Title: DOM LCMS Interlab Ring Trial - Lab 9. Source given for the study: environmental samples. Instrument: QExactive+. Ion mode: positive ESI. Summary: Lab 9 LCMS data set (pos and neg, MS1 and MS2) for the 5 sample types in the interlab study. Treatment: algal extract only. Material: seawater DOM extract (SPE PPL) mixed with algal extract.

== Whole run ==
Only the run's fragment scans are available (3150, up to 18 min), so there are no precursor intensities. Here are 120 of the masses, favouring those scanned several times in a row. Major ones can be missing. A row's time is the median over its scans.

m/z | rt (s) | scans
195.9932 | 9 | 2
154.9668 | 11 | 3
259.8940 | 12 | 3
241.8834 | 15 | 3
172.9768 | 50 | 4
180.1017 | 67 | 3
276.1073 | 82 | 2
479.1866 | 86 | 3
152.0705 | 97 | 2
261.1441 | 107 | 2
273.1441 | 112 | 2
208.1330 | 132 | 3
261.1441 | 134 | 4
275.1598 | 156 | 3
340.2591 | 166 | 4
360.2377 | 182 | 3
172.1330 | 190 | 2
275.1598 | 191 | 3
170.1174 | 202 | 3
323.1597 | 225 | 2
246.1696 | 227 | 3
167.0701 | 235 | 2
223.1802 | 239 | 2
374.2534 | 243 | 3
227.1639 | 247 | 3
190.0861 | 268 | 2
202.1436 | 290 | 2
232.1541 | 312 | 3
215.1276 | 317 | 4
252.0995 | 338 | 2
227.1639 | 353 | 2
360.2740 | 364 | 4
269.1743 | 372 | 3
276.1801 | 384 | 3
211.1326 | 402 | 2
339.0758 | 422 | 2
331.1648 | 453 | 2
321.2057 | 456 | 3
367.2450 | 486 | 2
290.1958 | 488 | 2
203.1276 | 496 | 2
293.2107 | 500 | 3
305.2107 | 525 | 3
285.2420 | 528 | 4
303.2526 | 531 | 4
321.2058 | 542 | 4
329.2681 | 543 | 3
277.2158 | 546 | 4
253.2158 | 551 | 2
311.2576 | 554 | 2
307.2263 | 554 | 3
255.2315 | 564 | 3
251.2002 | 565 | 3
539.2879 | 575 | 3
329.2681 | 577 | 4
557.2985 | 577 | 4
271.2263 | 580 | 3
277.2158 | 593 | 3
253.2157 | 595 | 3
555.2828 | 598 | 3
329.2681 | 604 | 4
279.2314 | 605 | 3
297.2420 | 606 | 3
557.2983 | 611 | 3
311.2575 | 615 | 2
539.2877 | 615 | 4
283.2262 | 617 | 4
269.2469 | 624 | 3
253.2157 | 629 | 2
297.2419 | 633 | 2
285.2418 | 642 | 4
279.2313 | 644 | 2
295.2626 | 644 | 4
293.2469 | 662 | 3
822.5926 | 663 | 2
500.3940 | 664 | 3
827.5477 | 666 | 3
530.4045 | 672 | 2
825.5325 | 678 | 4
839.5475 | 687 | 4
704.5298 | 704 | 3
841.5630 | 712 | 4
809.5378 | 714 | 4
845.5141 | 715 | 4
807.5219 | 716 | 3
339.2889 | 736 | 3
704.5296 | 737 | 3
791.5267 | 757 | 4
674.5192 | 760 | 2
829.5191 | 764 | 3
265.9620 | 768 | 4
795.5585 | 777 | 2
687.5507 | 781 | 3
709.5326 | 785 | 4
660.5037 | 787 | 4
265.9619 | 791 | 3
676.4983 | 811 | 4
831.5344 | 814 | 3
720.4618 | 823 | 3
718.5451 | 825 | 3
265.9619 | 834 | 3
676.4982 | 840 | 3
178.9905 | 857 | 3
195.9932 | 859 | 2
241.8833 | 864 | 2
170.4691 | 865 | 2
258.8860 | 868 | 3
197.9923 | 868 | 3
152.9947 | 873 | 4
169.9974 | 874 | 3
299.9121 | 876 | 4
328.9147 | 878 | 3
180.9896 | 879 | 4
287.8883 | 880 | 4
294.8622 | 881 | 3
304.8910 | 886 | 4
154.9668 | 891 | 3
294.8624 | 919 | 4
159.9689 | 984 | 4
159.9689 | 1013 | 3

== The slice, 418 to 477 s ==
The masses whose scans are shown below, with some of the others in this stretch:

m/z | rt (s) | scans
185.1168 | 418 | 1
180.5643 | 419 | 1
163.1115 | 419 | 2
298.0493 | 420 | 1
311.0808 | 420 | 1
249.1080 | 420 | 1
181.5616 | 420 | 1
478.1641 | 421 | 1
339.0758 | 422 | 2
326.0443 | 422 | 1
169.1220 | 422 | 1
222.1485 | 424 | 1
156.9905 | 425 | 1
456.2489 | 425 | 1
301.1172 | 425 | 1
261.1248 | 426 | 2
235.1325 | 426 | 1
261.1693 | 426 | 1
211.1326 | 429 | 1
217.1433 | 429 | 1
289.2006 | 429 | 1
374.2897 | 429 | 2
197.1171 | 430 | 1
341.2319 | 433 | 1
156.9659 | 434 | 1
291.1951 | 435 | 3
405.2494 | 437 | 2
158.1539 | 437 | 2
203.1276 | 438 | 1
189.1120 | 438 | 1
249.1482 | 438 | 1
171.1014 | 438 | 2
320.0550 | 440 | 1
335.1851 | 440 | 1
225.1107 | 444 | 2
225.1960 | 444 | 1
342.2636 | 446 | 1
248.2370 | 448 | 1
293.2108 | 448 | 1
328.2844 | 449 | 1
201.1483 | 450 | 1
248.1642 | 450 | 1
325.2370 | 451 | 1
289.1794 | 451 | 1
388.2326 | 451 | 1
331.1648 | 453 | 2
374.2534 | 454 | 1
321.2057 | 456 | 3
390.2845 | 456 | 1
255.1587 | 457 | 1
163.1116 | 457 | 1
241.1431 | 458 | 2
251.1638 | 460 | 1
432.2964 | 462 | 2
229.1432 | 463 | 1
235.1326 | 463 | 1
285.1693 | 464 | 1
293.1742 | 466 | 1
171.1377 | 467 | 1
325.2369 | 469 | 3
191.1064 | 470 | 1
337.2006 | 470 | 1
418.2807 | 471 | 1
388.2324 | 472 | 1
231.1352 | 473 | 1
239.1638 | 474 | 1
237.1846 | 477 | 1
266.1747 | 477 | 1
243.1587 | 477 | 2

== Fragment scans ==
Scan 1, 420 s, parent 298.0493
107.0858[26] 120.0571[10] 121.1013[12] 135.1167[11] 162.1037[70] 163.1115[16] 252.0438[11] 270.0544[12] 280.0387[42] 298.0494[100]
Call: Mass differences fit H2O to 280.0387, CO to 270.0544, CH2O2 to 252.0438. By mass alone: 107.0858 C8H11+.

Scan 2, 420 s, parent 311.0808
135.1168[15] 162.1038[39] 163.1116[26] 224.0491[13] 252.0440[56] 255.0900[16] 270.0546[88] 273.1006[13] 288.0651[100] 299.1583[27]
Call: By mass alone: 163.1116 C11H15O+, 135.1168 C10H15+.

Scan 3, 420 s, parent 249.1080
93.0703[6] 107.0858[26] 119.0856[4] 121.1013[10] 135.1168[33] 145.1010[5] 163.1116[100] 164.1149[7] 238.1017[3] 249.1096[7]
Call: By mass alone: 163.1116 C11H15O+, 135.1168 C10H15+, 121.1013 C9H13+, 107.0858 C8H11+.

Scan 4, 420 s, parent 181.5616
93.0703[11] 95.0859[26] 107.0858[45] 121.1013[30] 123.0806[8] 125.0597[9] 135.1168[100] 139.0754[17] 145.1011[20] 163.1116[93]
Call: Not annotated.

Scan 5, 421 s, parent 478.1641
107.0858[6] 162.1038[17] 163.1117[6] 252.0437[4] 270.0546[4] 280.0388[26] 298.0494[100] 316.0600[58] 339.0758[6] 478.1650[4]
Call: By mass alone: 163.1117 C11H15O+, 107.0858 C8H11+.

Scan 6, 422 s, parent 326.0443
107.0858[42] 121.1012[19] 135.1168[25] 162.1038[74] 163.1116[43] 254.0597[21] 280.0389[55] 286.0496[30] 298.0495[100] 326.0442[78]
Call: Reads as iron adduct ion (FeC13H18O6+). (p = 0.55)

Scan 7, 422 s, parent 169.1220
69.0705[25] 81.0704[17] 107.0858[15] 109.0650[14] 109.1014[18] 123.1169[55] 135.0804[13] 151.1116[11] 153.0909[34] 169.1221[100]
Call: C10H17O2+; most likely C10H16O2 as [M+H]+. No structure assigned. (p = 0.94).
Ranked candidates for C10H16O2 [M+H]+:
Chrysanthemic acid, CC(C)=CC1C(C(=O)O)C1(C)C, p=7%
Geranic acid, CC(C)=CCCC(C)=CC(=O)O, p=5%
something else, p=88%
Peak assignments:
m/z 169.1221 precursor
m/z 153.0909 C9H13O2+ (loss of CH4)
m/z 151.1116 C10H15O+ (loss of H2O)
m/z 135.0804 C9H11O+
m/z 123.1169 C9H15+ (loss of CH2O2)
m/z 109.1014 C8H13+ (loss of C2H4O2)
m/z 109.0650 C7H9O+ (loss of C3H8O)
m/z 107.0858 C8H11+ (loss of C2H6O2)
m/z 81.0704 C6H9+ (loss of C4H8O2)
m/z 69.0705 C5H9+

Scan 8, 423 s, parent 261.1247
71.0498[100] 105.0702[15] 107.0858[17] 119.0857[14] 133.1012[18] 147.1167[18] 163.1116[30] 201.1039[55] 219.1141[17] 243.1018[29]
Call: Mass differences fit C2H2O to 219.1141, C2H4O2 to 201.1039. By mass alone: 163.1116 C11H15O+, 147.1167 C11H15+, 133.1012 C10H13+, 119.0857 C9H11+, 107.0858 C8H11+, 105.0702 C8H9+.

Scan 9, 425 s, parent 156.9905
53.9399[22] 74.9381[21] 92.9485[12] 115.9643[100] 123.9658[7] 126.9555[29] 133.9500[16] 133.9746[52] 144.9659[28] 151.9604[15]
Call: Reads as inorganic or metal-containing ion. (p = 0.80)

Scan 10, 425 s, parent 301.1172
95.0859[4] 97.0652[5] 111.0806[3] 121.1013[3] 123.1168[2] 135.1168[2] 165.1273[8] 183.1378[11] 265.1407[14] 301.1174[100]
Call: C13H23ClNaO4+; most likely C13H23ClO4 as [M+Na]+. No structure assigned. (p = 0.92).
Peak assignments:
m/z 301.1174 precursor
m/z 265.1407 C13H22NaO4+ (loss of HCl)
m/z 183.1378 C11H19O2+
m/z 165.1273 C11H17O+
m/z 135.1168 C10H15+
m/z 123.1168 C9H15+
m/z 121.1013 C9H13+
m/z 111.0806 C7H11O+
m/z 97.0652 C6H9O+
m/z 95.0859 C7H11+

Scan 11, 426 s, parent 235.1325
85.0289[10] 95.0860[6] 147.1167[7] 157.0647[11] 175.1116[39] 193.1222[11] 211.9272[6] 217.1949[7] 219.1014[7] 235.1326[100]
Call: The ion is C14H19O3+. (p = 0.99).
Peak assignments:
m/z 235.1326 precursor
m/z 219.1014 C13H15O3+ (loss of CH4)
m/z 193.1222 C12H17O2+ (loss of C2H2O)
m/z 175.1116 C12H15O+ (loss of C2H4O2)
m/z 157.0647 C11H9O+
m/z 147.1167 C11H15+ (loss of C3H4O3)
m/z 95.0860 C7H11+
m/z 85.0289 C4H5O2+

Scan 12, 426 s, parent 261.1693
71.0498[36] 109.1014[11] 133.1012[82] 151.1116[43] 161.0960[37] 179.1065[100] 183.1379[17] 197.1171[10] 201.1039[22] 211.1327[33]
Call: C13H25O5+; most likely C13H24O5 as [M+H]+. No structure assigned. (p = 0.97).
Peak assignments:
m/z 211.1327 C12H19O3+
m/z 197.1171 C11H17O3+
m/z 183.1379 C11H19O2+ (loss of C2H6O3)
m/z 179.1065 C11H15O2+
m/z 161.0960 C11H13O+
m/z 151.1116 C10H15O+
m/z 133.1012 C10H13+
m/z 109.1014 C8H13+
m/z 71.0498 C4H7O+

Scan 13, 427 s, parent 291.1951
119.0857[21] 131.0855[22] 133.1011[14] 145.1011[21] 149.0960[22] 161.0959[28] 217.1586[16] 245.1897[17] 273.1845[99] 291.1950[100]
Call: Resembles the [M+H-H2O]+ spectrum of Prostaglandin A1 (CCCCCC(O)C=CC1C=CC(=O)C1CCCCCCC(=O)O, m/z 319.2268); the precursor differs by -C2H4. That gives C18H27O3+. The scaffold is a hypothesis.
Peak assignments:
m/z 291.1950 precursor
m/z 273.1845 C18H25O2+ (loss of H2O)
m/z 245.1897 C17H25O+ (loss of CH2O2)
m/z 161.0959 C11H13O+
m/z 145.1011 C11H13+
m/z 133.1011 C10H13+
m/z 131.0855 C10H11+
m/z 119.0857 C9H11+

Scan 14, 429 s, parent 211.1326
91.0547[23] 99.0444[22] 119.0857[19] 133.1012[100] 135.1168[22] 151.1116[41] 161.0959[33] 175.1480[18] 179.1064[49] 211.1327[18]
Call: The ion is C12H19O3+. (p = 1.00).
Peak assignments:
m/z 211.1327 precursor
m/z 179.1064 C11H15O2+ (loss of CH4O)
m/z 161.0959 C11H13O+
m/z 151.1116 C10H15O+ (loss of C2H4O2)
m/z 135.1168 C10H15+ (loss of C2H4O3)
m/z 133.1012 C10H13+ (loss of C2H6O3)
m/z 119.0857 C9H11+ (loss of C3H8O3)
m/z 99.0444 C5H7O2+
m/z 91.0547 C7H7+

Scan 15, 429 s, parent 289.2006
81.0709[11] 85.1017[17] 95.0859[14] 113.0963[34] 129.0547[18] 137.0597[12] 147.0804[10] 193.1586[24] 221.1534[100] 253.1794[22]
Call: C15H29O5+; most likely C15H28O5 as [M+H]+. No structure assigned. (p = 0.97).
Peak assignments:
m/z 253.1794 C15H25O3+ (loss of 2 H2O)
m/z 221.1534 C14H21O2+
m/z 193.1586 C13H21O+
m/z 147.0804 C10H11O+
m/z 137.0597 C8H9O2+
m/z 129.0547 C6H9O3+
m/z 113.0963 C7H13O+
m/z 95.0859 C7H11+
m/z 85.1017 C6H13+
m/z 81.0709 C6H9+

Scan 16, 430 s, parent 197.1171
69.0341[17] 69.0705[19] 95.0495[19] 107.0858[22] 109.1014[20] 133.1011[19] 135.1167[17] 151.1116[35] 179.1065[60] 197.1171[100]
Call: C11H17O3+; most likely C11H16O3 as [M+H]+. No structure assigned. (p = 0.72).
Peak assignments:
m/z 197.1171 precursor
m/z 179.1065 C11H15O2+ (loss of H2O)
m/z 151.1116 C10H15O+ (loss of CH2O2)
m/z 135.1167 C10H15+ (loss of CH2O3)
m/z 133.1011 C10H13+ (loss of CH2O2 + H2O)
m/z 109.1014 C8H13+ (loss of C3H4O3)
m/z 107.0858 C8H11+ (loss of C3H6O3)
m/z 95.0495 C6H7O+
m/z 69.0705 C5H9+
m/z 69.0341 C4H5O+

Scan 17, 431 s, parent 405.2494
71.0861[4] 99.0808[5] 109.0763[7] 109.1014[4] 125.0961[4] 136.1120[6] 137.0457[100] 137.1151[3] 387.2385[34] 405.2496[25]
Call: C21H33N4O4+; most likely C21H32N4O4 as [M+H]+. No structure assigned. (p = 0.78).
Ranked candidates for C21H32N4O4 [M+H]+:
O=C(O)CCCCCCCCCCCCCCC(=O)n1cnc2c(=O)[nH]cnc21 (in silico), p=7%
CCCCCCC(C(=O)CCCCCCCC(=O)O)n1cnc2c(=O)[nH]cnc21 (in silico), p=3%
something else, p=90%
Peak assignments:
m/z 405.2496 precursor
m/z 137.0457 C5H5N4O+
m/z 136.1120 C9H14N+
m/z 125.0961 C8H13O+
m/z 109.0763 C6H9N2+
m/z 99.0808 C6H11O+

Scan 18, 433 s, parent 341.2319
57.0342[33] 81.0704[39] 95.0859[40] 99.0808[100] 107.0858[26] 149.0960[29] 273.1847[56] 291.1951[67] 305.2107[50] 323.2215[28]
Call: C19H33O5+; most likely C19H32O5 as [M+H]+. No structure assigned. (p = 0.91).
Peak assignments:
m/z 323.2215 C19H31O4+ (loss of H2O)
m/z 305.2107 C19H29O3+ (loss of 2 H2O)
m/z 291.1951 C18H27O3+
m/z 273.1847 C18H25O2+
m/z 149.0960 C10H13O+
m/z 107.0858 C8H11+
m/z 99.0808 C6H11O+
m/z 95.0859 C7H11+
m/z 81.0704 C6H9+
m/z 57.0342 C3H5O+

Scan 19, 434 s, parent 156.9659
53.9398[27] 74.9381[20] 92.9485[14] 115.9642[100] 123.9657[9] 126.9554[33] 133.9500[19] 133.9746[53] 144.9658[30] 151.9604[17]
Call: Reads as inorganic or metal-containing ion. (p = 0.80)

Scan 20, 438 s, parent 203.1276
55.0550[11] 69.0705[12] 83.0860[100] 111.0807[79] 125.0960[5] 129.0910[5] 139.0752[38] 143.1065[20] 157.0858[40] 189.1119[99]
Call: C10H19O4+; most likely C10H18O4 as [M+H]+. No structure assigned. (p = 0.99). Class: Fatty Acyls.
Ranked candidates for C10H18O4 [M+H]+:
8-ethoxy-8-oxooctanoic acid, CCOC(=O)CCCCCCC(=O)O, p=18%
Dimethyl suberate, COC(=O)CCCCCCC(=O)OC, p=13%
Sebacic acid, O=C(O)CCCCCCCCC(=O)O, p=9%
COC(=O)CCCCCCCC(=O)O, p=8%
something else, p=52%
Peak assignments:
m/z 189.1119 C9H17O4+ (loss of CH2)
m/z 157.0858 C8H13O3+ (loss of C2H6O)
m/z 143.1065 C8H15O2+ (loss of C2H4O2)
m/z 139.0752 C8H11O2+
m/z 129.0910 C7H13O2+ (loss of C3H6O2)
m/z 125.0960 C8H13O+ (loss of C2H6O3)
m/z 111.0807 C7H11O+ (loss of C3H8O3)
m/z 83.0860 C6H11+
m/z 69.0705 C5H9+
m/z 55.0550 C4H7+

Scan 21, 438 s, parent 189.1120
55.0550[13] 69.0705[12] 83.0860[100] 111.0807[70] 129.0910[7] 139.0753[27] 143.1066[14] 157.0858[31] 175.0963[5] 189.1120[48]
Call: The ion is C9H17O4+. (p = 1.00).
Peak assignments:
m/z 189.1120 precursor
m/z 175.0963 C8H15O4+ (loss of CH2)
m/z 157.0858 C8H13O3+ (loss of CH4O)
m/z 143.1066 C8H15O2+ (loss of CH2O2)
m/z 139.0753 C8H11O2+
m/z 129.0910 C7H13O2+ (loss of C2H4O2)
m/z 111.0807 C7H11O+ (loss of C2H6O3)
m/z 83.0860 C6H11+
m/z 69.0705 C5H9+
m/z 55.0550 C4H7+

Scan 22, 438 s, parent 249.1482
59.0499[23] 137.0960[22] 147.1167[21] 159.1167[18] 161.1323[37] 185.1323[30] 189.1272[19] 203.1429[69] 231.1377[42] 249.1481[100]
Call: The ion is C15H21O3+. (p = 1.00). Class: Prenol lipids.
Peak assignments:
m/z 249.1481 precursor
m/z 231.1377 C15H19O2+ (loss of H2O)
m/z 203.1429 C14H19O+ (loss of CH2O2)
m/z 189.1272 C13H17O+ (loss of C2H4O2)
m/z 185.1323 C14H17+ (loss of CH2O2 + H2O)
m/z 161.1323 C12H17+ (loss of C3H4O3)
m/z 159.1167 C12H15+ (loss of C3H6O3)
m/z 147.1167 C11H15+
m/z 137.0960 C9H13O+
m/z 59.0499 C3H7O+

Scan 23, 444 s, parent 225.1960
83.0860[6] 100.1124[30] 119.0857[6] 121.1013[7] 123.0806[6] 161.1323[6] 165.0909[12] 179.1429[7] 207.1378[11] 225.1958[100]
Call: Tentatively Dicyclohexylurea, O=C(NC1CCCCC1)NC1CCCCC1 (C13H24N2O, [M+H]+). (p = 0.68).
Ranked candidates for C13H24N2O [M+H]+:
Dicyclohexylurea, O=C(NC1CCCCC1)NC1CCCCC1, p=68%
something else, p=32%
Peak assignments:
m/z 225.1958 precursor
m/z 179.1429 C12H19O+ (loss of CH6N2)
m/z 161.1323 C12H17+
m/z 123.0806 C8H11O+
m/z 121.1013 C9H13+
m/z 119.0857 C9H11+
m/z 100.1124 C6H14N+
m/z 83.0860 C6H11+

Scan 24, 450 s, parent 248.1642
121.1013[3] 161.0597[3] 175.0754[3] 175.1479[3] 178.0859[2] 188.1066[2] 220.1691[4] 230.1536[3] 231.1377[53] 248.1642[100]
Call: The ion is C15H22NO2+. (p = 1.00).
Peak assignments:
m/z 248.1642 precursor
m/z 231.1377 C15H19O2+ (loss of NH3)
m/z 230.1536 C15H20NO+ (loss of H2O)
m/z 220.1691 C14H22NO+ (loss of CO)
m/z 178.0859 C10H12NO2+ (loss of C5H10)
m/z 175.1479 C13H19+ (loss of C2H3NO2)
m/z 175.0754 C11H11O2+ (loss of C4H11N)
m/z 161.0597 C10H9O2+ (loss of C5H13N)
m/z 121.1013 C9H13+

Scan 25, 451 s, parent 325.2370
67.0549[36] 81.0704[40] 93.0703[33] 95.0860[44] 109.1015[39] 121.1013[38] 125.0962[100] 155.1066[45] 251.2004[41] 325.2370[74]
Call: The ion is C19H33O4+. (p = 0.99).
Peak assignments:
m/z 325.2370 precursor
m/z 251.2004 C16H27O2+ (loss of C3H6O2)
m/z 155.1066 C9H15O2+
m/z 125.0962 C8H13O+
m/z 121.1013 C9H13+
m/z 109.1015 C8H13+
m/z 95.0860 C7H11+
m/z 93.0703 C7H9+
m/z 81.0704 C6H9+
m/z 67.0549 C5H7+

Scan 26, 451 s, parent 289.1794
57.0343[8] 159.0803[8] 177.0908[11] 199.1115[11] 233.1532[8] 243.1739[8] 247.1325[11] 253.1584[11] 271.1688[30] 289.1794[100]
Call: The ion is C18H25O3+. (p = 1.00).
Ranked candidates for C18H24O3 [M+H]+:
CCC(=O)C=CC=CC=C(C=O)CC=CCCCCC=O (in silico), p=19%
CCC=CCC1C(=O)C=CC1C=C=CCCCCC(=O)O, p=5%
something else, p=76%
Peak assignments:
m/z 289.1794 precursor
m/z 271.1688 C18H23O2+ (loss of H2O)
m/z 253.1584 C18H21O+ (loss of 2 H2O)
m/z 247.1325 C15H19O3+ (loss of C3H6)
m/z 243.1739 C17H23O+ (loss of CH2O2)
m/z 233.1532 C15H21O2+ (loss of C3H4O)
m/z 199.1115 C14H15O+ (loss of C4H10O2)
m/z 177.0908 C11H13O2+
m/z 159.0803 C11H11O+
m/z 57.0343 C3H5O+

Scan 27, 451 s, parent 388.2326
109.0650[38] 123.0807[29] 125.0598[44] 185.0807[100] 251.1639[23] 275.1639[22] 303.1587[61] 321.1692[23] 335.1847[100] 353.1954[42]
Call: C19H34NO7+; most likely C19H30O7 as [M+NH4]+. No structure assigned. (p = 0.98).
Peak assignments:
m/z 353.1954 C19H29O6+ (loss of H2O + NH3)
m/z 321.1692 C18H25O5+
m/z 303.1587 C18H23O4+
m/z 275.1639 C17H23O3+
m/z 251.1639 C15H23O3+
m/z 185.0807 C9H13O4+
m/z 125.0598 C7H9O2+
m/z 123.0807 C8H11O+
m/z 109.0650 C7H9O+

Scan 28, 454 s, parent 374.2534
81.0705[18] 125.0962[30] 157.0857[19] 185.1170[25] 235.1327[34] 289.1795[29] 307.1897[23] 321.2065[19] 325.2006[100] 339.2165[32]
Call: C19H36NO6+; most likely C19H32O6 as [M+NH4]+. No structure assigned. (p = 0.94).
Peak assignments:
m/z 339.2165 C19H31O5+ (loss of H2O + NH3)
m/z 325.2006 C18H29O5+
m/z 321.2065 C19H29O4+ (loss of 2 H2O + NH3)
m/z 289.1795 C18H25O3+
m/z 185.1170 C10H17O3+
m/z 157.0857 C8H13O3+
m/z 125.0962 C8H13O+
m/z 81.0705 C6H9+

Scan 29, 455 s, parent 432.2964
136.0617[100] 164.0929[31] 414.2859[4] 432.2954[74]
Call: C23H38N5O3+; most likely C23H37N5O3 as [M+H]+. No structure assigned. (p = 0.89).
Ranked candidates for C23H37N5O3 [M+H]+:
O=C(O)CCCCCCCCCCCCCCCCC(=O)Nc1ncnc2nc[nH]c12 (in silico), p=14%
10-(6-aminopurin-9-yl)-8-oxooctadecanoic acid, CCCCCCCCC(CC(=O)CCCCCCC(=O)O)n1cnc2c(N)ncnc21, p=11%
9-(6-aminopurin-9-yl)-8-oxooctadecanoic acid, CCCCCCCCCC(C(=O)CCCCCCC(=O)O)n1cnc2c(N)ncnc21, p=7%
something else, p=68%
Peak assignments:
m/z 432.2954 precursor
m/z 164.0929 C7H10N5+
m/z 136.0617 C5H6N5+

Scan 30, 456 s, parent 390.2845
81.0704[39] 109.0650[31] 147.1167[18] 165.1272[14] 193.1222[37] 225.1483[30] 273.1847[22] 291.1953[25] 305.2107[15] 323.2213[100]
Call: C20H40NO6+; most likely C20H36O6 as [M+NH4]+. No structure assigned. (p = 0.89).
Peak assignments:
m/z 323.2213 C19H31O4+
m/z 305.2107 C19H29O3+
m/z 291.1953 C18H27O3+
m/z 273.1847 C18H25O2+
m/z 193.1222 C12H17O2+
m/z 165.1272 C11H17O+
m/z 147.1167 C11H15+
m/z 109.0650 C7H9O+
m/z 81.0704 C6H9+

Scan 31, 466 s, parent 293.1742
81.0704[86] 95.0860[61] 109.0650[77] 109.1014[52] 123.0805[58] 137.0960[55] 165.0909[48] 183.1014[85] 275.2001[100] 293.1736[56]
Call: The ion is C17H25O4+. (p = 0.98).
Peak assignments:
m/z 293.1736 precursor
m/z 183.1014 C10H15O3+
m/z 165.0909 C10H13O2+
m/z 137.0960 C9H13O+
m/z 123.0805 C8H11O+
m/z 109.1014 C8H13+
m/z 109.0650 C7H9O+
m/z 95.0860 C7H11+
m/z 81.0704 C6H9+

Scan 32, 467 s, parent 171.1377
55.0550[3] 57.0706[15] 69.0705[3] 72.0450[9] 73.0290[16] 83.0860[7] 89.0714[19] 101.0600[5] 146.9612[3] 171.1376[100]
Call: C10H19O2+; most likely C10H18O2 as [M+H]+. No structure assigned. (p = 0.94).
Peak assignments:
m/z 171.1376 precursor
m/z 101.0600 C5H9O2+ (loss of C5H10)
m/z 83.0860 C6H11+ (loss of C4H8O2)
m/z 73.0290 C3H5O2+ (loss of C7H14)
m/z 69.0705 C5H9+
m/z 57.0706 C4H9+
m/z 55.0550 C4H7+

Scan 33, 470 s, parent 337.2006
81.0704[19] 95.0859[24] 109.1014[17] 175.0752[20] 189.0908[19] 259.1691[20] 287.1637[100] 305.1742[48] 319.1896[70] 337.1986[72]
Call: Mass differences fit CH4O to 305.1742. By mass alone: 109.1014 C8H13+, 95.0859 C7H11+, 81.0704 C6H9+.

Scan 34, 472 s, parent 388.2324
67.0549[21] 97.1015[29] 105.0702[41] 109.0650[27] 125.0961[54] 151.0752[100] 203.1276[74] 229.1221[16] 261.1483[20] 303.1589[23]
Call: C19H34NO7+; most likely C19H30O7 as [M+NH4]+. No structure assigned. (p = 0.81).
Peak assignments:
m/z 303.1589 C18H23O4+
m/z 261.1483 C16H21O3+
m/z 203.1276 C10H19O4+
m/z 151.0752 C9H11O2+
m/z 125.0961 C8H13O+
m/z 109.0650 C7H9O+
m/z 105.0702 C8H9+
m/z 97.1015 C7H13+
m/z 67.0549 C5H7+

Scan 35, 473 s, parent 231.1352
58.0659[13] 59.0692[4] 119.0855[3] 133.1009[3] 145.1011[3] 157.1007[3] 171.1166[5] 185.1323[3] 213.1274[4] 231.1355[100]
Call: The ion is C13H20NaO2+. This ion alone may not settle the call. (p = 0.98).
Peak assignments:
m/z 231.1355 precursor
m/z 171.1166 C13H15+
m/z 157.1007 C12H13+
m/z 145.1011 C11H13+
m/z 133.1009 C10H13+ (loss of C3H7NaO2)
m/z 119.0855 C9H11+

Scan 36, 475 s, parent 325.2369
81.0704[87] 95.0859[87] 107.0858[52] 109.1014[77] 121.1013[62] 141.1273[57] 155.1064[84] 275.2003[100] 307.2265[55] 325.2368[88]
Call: The ion is C19H33O4+. (p = 1.00).
Peak assignments:
m/z 325.2368 precursor
m/z 307.2265 C19H31O3+ (loss of H2O)
m/z 275.2003 C18H27O2+
m/z 155.1064 C9H15O2+
m/z 141.1273 C9H17O+
m/z 121.1013 C9H13+
m/z 109.1014 C8H13+
m/z 107.0858 C8H11+
m/z 95.0859 C7H11+
m/z 81.0704 C6H9+

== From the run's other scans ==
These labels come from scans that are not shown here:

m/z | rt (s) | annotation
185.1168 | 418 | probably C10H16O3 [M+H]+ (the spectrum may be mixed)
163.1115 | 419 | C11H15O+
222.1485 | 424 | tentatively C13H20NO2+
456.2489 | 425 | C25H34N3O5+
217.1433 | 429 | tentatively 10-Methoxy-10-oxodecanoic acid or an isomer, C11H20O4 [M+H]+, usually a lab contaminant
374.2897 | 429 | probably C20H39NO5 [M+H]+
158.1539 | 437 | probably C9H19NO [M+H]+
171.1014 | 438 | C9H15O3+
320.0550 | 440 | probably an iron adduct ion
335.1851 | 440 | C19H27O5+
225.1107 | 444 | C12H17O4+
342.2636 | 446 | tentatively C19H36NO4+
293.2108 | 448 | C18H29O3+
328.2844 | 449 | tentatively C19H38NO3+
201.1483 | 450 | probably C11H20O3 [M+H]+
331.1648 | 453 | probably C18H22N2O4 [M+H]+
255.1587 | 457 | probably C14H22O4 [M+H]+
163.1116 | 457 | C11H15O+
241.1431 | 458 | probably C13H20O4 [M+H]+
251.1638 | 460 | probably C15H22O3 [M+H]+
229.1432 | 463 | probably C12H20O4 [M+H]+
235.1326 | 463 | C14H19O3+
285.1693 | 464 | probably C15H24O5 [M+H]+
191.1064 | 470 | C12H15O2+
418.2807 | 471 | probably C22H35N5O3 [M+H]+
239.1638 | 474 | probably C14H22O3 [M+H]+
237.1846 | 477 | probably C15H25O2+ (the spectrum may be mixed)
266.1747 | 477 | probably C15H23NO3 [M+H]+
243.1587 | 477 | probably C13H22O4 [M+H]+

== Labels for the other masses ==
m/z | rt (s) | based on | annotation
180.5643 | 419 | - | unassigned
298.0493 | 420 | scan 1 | unassigned
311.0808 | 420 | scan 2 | unassigned
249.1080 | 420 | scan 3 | unassigned
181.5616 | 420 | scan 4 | unassigned
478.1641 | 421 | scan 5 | unassigned
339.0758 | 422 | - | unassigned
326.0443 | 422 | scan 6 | probably an iron adduct ion
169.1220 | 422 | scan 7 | probably C10H16O2 [M+H]+
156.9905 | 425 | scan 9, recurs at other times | probably an inorganic or metal-containing ion (perhaps background, or a peak's tail)
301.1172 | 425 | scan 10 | probably C13H23ClO4 [M+Na]+
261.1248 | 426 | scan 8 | unassigned
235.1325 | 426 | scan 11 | C14H19O3+
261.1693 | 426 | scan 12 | probably C13H24O5 [M+H]+
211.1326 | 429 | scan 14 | C12H19O3+
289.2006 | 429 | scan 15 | probably C15H28O5 [M+H]+
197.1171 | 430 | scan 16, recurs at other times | probably C11H16O3 [M+H]+ (perhaps background, or a peak's tail)
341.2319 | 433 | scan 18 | probably C19H32O5 [M+H]+
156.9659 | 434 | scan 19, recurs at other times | probably an inorganic or metal-containing ion (perhaps background, or a peak's tail)
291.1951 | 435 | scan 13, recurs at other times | C18H27O3+ (perhaps background, or a peak's tail)
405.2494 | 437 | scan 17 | probably C21H32N4O4 [M+H]+
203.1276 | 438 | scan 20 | probably C10H18O4 [M+H]+
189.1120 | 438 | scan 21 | C9H17O4+
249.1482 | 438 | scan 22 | C15H21O3+
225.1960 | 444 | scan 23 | tentatively Dicyclohexylurea, C13H24N2O [M+H]+, usually a lab contaminant
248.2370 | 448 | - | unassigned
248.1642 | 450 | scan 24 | C15H22NO2+
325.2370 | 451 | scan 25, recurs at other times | C19H33O4+ (perhaps background, or a peak's tail)
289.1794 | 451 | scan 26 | C18H25O3+
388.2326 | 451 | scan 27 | probably C19H30O7 [M+NH4]+
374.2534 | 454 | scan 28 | probably C19H32O6 [M+NH4]+
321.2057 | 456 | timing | probably [M+H-2H2O]+ of the molecule that gives 374.2534 (C19H32O6)
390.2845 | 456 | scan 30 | probably C20H36O6 [M+NH4]+
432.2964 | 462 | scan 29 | probably C23H37N5O3 [M+H]+
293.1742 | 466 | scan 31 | C17H25O4+
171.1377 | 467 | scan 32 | probably C10H18O2 [M+H]+
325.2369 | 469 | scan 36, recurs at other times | C19H33O4+ (perhaps background, or a peak's tail)
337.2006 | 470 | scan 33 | unassigned
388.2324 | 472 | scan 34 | probably C19H30O7 [M+NH4]+
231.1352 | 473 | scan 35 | probably C13H20NaO2+

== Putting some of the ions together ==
- At 454 s, 2 masses probably come from one molecule, C19H32O6: 374.2534 [M+NH4]+ and 321.2057 [M+H-2H2O]+.